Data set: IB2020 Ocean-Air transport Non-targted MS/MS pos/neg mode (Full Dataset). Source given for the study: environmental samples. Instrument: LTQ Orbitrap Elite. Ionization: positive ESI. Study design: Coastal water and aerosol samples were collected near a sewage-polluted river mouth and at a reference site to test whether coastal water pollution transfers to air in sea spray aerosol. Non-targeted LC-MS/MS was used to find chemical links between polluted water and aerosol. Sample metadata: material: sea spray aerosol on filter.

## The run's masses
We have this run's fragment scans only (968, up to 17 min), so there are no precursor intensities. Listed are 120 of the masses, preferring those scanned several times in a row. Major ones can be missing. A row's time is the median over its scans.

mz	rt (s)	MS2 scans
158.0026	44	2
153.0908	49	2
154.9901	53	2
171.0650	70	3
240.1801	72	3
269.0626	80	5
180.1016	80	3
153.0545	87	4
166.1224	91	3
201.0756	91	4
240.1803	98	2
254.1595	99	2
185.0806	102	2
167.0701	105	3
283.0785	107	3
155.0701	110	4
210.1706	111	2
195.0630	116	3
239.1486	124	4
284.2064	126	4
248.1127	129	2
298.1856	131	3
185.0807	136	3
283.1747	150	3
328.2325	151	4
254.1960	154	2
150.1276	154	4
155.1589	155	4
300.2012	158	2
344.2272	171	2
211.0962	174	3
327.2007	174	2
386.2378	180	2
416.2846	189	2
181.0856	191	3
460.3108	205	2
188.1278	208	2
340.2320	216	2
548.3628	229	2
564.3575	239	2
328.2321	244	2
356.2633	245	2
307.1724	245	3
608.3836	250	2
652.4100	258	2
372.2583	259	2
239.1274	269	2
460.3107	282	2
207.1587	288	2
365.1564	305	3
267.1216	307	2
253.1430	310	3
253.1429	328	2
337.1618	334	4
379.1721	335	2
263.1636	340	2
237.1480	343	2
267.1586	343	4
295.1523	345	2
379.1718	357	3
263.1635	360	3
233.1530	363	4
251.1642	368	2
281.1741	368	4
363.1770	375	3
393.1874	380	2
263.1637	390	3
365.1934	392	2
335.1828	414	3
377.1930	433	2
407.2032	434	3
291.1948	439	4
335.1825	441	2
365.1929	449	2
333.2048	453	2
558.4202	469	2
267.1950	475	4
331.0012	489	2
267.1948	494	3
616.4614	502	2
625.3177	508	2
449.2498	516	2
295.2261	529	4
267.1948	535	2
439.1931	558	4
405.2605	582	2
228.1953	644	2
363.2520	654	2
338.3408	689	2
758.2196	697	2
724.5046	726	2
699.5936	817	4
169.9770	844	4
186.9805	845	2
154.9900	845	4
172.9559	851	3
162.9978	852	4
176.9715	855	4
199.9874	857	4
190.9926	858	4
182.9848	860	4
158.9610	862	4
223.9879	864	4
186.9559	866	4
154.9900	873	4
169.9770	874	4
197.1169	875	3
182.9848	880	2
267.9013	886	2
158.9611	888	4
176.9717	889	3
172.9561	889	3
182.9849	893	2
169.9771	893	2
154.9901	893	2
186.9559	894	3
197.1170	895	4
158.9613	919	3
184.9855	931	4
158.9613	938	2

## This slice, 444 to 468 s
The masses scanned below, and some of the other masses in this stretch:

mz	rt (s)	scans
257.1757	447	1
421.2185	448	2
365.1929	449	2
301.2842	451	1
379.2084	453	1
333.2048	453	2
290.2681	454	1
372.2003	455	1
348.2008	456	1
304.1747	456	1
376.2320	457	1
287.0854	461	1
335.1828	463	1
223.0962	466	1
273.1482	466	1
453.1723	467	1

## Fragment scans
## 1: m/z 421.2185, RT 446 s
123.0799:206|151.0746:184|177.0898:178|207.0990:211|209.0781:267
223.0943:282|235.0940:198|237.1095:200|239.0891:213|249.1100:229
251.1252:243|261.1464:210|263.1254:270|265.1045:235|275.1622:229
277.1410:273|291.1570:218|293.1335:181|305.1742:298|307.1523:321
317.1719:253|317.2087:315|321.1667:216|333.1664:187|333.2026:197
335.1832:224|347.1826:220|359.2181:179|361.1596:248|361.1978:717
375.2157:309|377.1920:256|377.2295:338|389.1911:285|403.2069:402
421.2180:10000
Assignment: Best ion formula, uncertain: C21H34NaO7+. Estimated probability 0.65.
Annotated peaks: 421.2180 C21H34NaO7+ precursor; 403.2069 C21H32NaO6+ (loss of H2O); 389.1911 C20H30NaO6+ (loss of CH4O); 377.2295 C20H34NaO5+ (loss of CO2); 377.1920 C19H30NaO6+ (loss of C2H4O); 361.1978 C19H30NaO5+ (loss of C2H4O2); 359.2181 C20H32NaO4+ (loss of CH2O3); 347.1826 C18H28NaO5+ (loss of C3H6O2); 335.1832 C19H27O5+; 333.2026 C18H30NaO4+ (loss of C3H4O3); 333.1664 C17H26NaO5+ (loss of C4H8O2); 321.1667 C16H26NaO5+; 317.1719 C17H26NaO4+; 307.1523 C17H23O5+; 305.1742 C18H25O4+; 277.1410 C14H22NaO4+; 275.1622 C17H23O3+; 265.1045 C12H18NaO5+; 263.1254 C13H20NaO4+; 251.1252 C12H20NaO4+; 239.0891 C10H16NaO5+; 237.1095 C11H18NaO4+; 235.0940 C11H16NaO4+; 209.0781 C9H14NaO4+; 207.0990 C10H16NaO3+; 177.0898 C11H13O2+; 151.0746 C9H11O2+; 123.0799 C8H11O+

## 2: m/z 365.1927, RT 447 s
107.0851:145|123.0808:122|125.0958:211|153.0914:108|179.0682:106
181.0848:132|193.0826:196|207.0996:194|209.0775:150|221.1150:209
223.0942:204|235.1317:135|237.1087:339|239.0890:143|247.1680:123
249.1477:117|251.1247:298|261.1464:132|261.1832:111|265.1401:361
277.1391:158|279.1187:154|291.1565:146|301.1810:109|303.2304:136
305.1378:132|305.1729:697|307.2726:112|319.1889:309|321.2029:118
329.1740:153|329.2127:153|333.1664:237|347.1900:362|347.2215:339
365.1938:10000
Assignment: Best ion formula, uncertain: C18H30NaO6+. Estimated probability 0.83.
Annotated peaks: 365.1938 C18H30NaO6+ precursor; 333.1664 C17H26NaO5+ (loss of CH4O); 321.2029 C17H30NaO4+ (loss of CO2); 305.1729 C18H25O4+; 291.1565 C15H24NaO4+ (loss of C3H6O2); 279.1187 C13H20NaO5+ (loss of C5H10O); 277.1391 C14H22NaO4+ (loss of C4H8O2); 265.1401 C13H22NaO4+; 261.1832 C17H25O2+; 251.1247 C12H20NaO4+; 249.1477 C15H21O3+; 247.1680 C16H23O2+; 239.0890 C10H16NaO5+; 237.1087 C11H18NaO4+; 235.1317 C14H19O3+; 223.0942 C10H16NaO4+; 209.0775 C9H14NaO4+; 193.0826 C9H14NaO3+; 181.0848 C10H13O3+; 153.0914 C9H13O2+; 125.0958 C8H13O+; 123.0808 C8H11O+; 107.0851 C8H11+

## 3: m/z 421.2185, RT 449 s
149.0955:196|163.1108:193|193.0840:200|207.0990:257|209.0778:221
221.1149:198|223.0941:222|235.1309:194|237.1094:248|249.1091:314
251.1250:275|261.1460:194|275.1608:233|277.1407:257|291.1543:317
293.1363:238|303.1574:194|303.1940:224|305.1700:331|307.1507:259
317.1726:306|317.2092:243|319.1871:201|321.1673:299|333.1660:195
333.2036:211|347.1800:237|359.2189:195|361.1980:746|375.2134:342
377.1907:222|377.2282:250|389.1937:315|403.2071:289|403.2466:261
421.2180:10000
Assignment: Best ion formula, uncertain: C21H34NaO7+. Estimated probability 0.63.
Annotated peaks: 421.2180 C21H34NaO7+ precursor; 403.2071 C21H32NaO6+ (loss of H2O); 377.2282 C20H34NaO5+ (loss of CO2); 375.2134 C20H32NaO5+ (loss of CH2O2); 361.1980 C19H30NaO5+ (loss of C2H4O2); 359.2189 C20H32NaO4+ (loss of CH2O3); 333.1660 C17H26NaO5+ (loss of C4H8O2); 319.1871 C17H28NaO4+; 317.2092 C20H29O3+; 317.1726 C19H25O4+; 307.1507 C15H24NaO5+; 303.1940 C19H27O3+; 303.1574 C18H23O4+; 293.1363 C16H21O5+; 277.1407 C14H22NaO4+; 275.1608 C15H24NaO3+; 261.1460 C14H22NaO3+; 251.1250 C12H20NaO4+; 249.1091 C12H18NaO4+; 237.1094 C11H18NaO4+; 223.0941 C10H16NaO4+; 221.1149 C11H18NaO3+; 209.0778 C9H14NaO4+; 207.0990 C10H16NaO3+; 163.1108 C11H15O+; 149.0955 C10H13O+

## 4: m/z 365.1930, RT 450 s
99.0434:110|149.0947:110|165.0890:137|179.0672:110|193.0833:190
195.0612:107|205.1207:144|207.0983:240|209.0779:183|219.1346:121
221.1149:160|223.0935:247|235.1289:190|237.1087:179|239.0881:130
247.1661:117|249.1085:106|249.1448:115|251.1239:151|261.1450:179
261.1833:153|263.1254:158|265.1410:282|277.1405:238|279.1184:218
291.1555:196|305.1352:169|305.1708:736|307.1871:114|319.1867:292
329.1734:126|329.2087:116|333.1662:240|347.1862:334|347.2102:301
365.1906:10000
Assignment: Likely formula C18H30O6 ([M+Na]+, ion C18H30NaO6+). Estimated probability 0.83.
Annotated peaks: 365.1906 C18H30NaO6+ precursor; 333.1662 C17H26NaO5+ (loss of CH4O); 319.1867 C17H28NaO4+ (loss of CH2O2); 307.1871 C16H28NaO4+ (loss of C2H2O2); 305.1708 C16H26NaO4+ (loss of C2H4O2); 305.1352 C15H22NaO5+ (loss of C3H8O); 291.1555 C15H24NaO4+ (loss of C3H6O2); 279.1184 C13H20NaO5+ (loss of C5H10O); 277.1405 C14H22NaO4+ (loss of C4H8O2); 265.1410 C13H22NaO4+; 261.1833 C17H25O2+; 261.1450 C14H22NaO3+; 251.1239 C12H20NaO4+; 249.1448 C13H22NaO3+; 249.1085 C12H18NaO4+; 247.1661 C14H24NaO2+; 239.0881 C10H16NaO5+; 237.1087 C11H18NaO4+; 235.1289 C12H20NaO3+; 223.0935 C10H16NaO4+; 221.1149 C11H18NaO3+; 219.1346 C12H20NaO2+; 209.0779 C9H14NaO4+; 207.0983 C10H16NaO3+; 205.1207 C13H17O2+; 195.0612 C8H12NaO4+; 193.0833 C9H14NaO3+; 179.0672 C8H12NaO3+; 149.0947 C10H13O+; 99.0434 C5H7O2+

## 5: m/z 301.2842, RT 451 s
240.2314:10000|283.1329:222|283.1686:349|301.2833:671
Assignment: Likely formula C17H36N2O2 ([M+H]+, ion C17H37N2O2+). Estimated probability 0.86.
Possible structures for C17H36N2O2 [M+H]+ (probability): lauramidopropyl dimethylamine oxide, CCCCCCCCCCCC(=O)NCCC[N+](C)(C)[O-] (49%); not listed (51%)
Annotated peaks: 301.2833 C17H37N2O2+ precursor; 240.2314 C15H30NO+ (loss of C2H7NO)

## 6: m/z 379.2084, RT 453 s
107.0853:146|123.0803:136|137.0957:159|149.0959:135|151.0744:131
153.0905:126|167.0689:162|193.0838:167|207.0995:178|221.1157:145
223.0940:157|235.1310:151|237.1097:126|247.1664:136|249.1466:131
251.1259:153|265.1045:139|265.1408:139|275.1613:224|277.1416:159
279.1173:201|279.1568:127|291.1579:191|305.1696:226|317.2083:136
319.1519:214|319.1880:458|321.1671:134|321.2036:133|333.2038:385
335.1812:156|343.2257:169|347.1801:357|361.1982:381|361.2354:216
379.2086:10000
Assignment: Best ion formula, uncertain: C19H32NaO6+. Estimated probability 0.56.
Annotated peaks: 379.2086 C19H32NaO6+ precursor; 361.1982 C19H30NaO5+ (loss of H2O); 335.1812 C17H28NaO5+ (loss of C2H4O); 317.2083 C18H30NaO3+ (loss of CH2O3); 291.1579 C17H23O4+; 277.1416 C16H21O4+; 275.1613 C15H24NaO3+; 265.1408 C13H22NaO4+; 265.1045 C12H18NaO5+; 251.1259 C14H19O4+; 247.1664 C14H24NaO2+; 237.1097 C11H18NaO4+; 235.1310 C14H19O3+; 223.0940 C10H16NaO4+; 221.1157 C13H17O3+; 167.0689 C9H11O3+; 153.0905 C9H13O2+; 151.0744 C9H11O2+; 149.0959 C10H13O+; 137.0957 C9H13O+; 123.0803 C8H11O+; 107.0853 C8H11+

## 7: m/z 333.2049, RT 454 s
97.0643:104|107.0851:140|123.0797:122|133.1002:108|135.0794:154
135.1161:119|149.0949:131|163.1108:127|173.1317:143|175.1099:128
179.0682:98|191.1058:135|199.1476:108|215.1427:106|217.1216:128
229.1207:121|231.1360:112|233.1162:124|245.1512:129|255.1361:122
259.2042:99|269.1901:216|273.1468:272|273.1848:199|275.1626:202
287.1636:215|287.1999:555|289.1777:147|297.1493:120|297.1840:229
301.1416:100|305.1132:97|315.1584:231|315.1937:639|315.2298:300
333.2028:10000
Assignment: Losses from the precursor: H2O to 315.1937, 2 H2O to 297.1840, CH2O2 to 287.1999, C2H6O to 287.1636. Low-mass fragments fit 173.1317 C13H17+, 163.1108 C11H15O+, 135.1161 C10H15+, 133.1002 C10H13+, 123.0797 C8H11O+, 107.0851 C8H11+, 97.0643 C6H9O+. No formula scored well. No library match.

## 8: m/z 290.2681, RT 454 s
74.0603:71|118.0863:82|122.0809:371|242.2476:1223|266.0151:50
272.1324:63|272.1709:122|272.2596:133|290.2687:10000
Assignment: Likely formula C16H35NO3 ([M+H]+, ion C16H36NO3+). Estimated probability 0.77.
Possible structures for C16H35NO3 [M+H]+ (probability): N,N-bis(2-hydroxyethyl)dodecan-1-amine oxide, CCCCCCCCCCCC[N+]([O-])(CCO)CCO (46%); not listed (54%)
Annotated peaks: 290.2687 C16H36NO3+ precursor; 242.2476 C15H32NO+ (loss of CH4O2); 122.0809 C4H12NO3+; 118.0863 C5H12NO2+; 74.0603 C3H8NO+

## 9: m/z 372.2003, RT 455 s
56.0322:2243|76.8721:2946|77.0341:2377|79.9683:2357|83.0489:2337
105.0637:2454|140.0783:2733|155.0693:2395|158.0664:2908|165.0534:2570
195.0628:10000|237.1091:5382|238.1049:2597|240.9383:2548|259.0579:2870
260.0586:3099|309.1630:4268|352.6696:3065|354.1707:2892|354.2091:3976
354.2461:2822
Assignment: Low-mass fragments fit 155.0693 C8H11O3+, 83.0489 C5H7O+. No formula scored well. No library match.

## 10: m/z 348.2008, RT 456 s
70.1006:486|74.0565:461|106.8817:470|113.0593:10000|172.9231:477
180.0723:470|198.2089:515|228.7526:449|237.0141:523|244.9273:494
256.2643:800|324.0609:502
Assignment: Best ion formula, uncertain: C16H30NO7+. Estimated probability 0.61.
Annotated peaks: 113.0593 C6H9O2+

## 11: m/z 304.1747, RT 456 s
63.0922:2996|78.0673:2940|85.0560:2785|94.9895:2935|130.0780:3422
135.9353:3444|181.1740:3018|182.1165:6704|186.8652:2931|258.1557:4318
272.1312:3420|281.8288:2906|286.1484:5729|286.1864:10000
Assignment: Best ion formula, uncertain: C14H26NO6+. A better scan would help confirm this.

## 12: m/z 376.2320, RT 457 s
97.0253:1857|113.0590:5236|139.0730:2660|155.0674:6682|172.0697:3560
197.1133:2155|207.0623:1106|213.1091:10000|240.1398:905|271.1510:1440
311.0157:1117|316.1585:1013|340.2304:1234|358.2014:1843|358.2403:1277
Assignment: Best ion formula, uncertain: C18H34NO7+. This ion alone may not settle the call.

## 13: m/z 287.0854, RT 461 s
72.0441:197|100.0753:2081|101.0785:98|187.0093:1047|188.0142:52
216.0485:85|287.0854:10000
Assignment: Low-mass fragments fit 100.0753 C5H10NO+, 72.0441 C3H6NO+. No formula scored well. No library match.

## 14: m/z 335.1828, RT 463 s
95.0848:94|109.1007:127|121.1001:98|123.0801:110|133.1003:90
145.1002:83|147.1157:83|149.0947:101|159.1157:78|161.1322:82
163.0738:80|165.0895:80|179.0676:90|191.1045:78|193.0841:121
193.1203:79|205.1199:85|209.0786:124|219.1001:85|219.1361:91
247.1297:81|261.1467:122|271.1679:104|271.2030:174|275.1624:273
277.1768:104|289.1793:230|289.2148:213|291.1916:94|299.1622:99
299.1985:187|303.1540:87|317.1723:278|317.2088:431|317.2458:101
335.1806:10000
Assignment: Best ion formula, uncertain: C17H28NaO5+. A better scan would help confirm this. Estimated probability 0.80.
Annotated peaks: 335.1806 C17H28NaO5+ precursor; 291.1916 C16H28NaO3+ (loss of CO2); 277.1768 C15H26NaO3+ (loss of C2H2O2); 275.1624 C17H23O3+; 261.1467 C16H21O3+; 247.1297 C13H20NaO3+ (loss of C4H8O2); 219.1361 C14H19O2+; 209.0786 C9H14NaO4+; 205.1199 C11H18NaO2+; 191.1045 C10H16NaO2+; 179.0676 C8H12NaO3+; 165.0895 C10H13O2+; 163.0738 C10H11O2+; 161.1322 C12H17+; 159.1157 C12H15+; 149.0947 C10H13O+; 147.1157 C11H15+; 145.1002 C11H13+; 133.1003 C10H13+; 123.0801 C8H11O+; 121.1001 C9H13+; 109.1007 C8H13+; 95.0848 C7H11+

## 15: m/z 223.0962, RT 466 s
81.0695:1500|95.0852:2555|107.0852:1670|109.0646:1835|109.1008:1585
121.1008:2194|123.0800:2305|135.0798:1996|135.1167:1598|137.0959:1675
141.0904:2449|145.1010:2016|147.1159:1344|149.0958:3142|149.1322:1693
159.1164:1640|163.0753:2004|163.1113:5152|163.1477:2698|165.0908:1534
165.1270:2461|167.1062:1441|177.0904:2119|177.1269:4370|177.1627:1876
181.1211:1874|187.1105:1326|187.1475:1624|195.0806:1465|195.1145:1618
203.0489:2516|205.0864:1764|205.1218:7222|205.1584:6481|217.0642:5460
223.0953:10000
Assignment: Likely formula C12H14O4 ([M+H]+, ion C12H15O4+).

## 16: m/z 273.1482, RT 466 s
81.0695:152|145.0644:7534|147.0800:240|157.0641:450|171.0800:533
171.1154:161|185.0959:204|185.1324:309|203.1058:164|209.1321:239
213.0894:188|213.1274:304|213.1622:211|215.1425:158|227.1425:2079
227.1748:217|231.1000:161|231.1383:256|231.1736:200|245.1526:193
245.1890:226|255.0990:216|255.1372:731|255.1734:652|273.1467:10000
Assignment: Ion formula C17H21O3+; adduct and structure open. Estimated probability 1.00. Class: Prenol lipids.
Annotated peaks: 273.1467 C17H21O3+ precursor; 255.1372 C17H19O2+ (loss of H2O); 227.1425 C16H19O+ (loss of CH2O2); 213.1274 C15H17O+ (loss of C2H4O2); 185.1324 C14H17+ (loss of C3H4O3); 171.0800 C12H11O+; 157.0641 C11H9O+; 145.0644 C10H9O+

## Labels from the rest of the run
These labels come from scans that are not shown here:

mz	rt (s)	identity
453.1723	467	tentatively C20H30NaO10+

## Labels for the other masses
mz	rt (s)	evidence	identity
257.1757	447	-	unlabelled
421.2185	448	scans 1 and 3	tentatively C21H34NaO7+
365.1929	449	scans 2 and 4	probably C18H30O6 [M+Na]+
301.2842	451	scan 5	probably C17H36N2O2 [M+H]+
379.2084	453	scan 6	tentatively C19H32NaO6+
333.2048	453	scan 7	unlabelled
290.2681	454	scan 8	probably C16H35NO3 [M+H]+
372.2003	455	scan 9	unlabelled
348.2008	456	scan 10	tentatively C16H30NO7+
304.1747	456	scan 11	tentatively C14H26NO6+
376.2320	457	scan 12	tentatively C18H34NO7+
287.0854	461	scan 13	unlabelled
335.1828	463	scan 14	tentatively C17H28NaO5+
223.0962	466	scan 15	probably C12H14O4 [M+H]+
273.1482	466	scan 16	C17H21O3+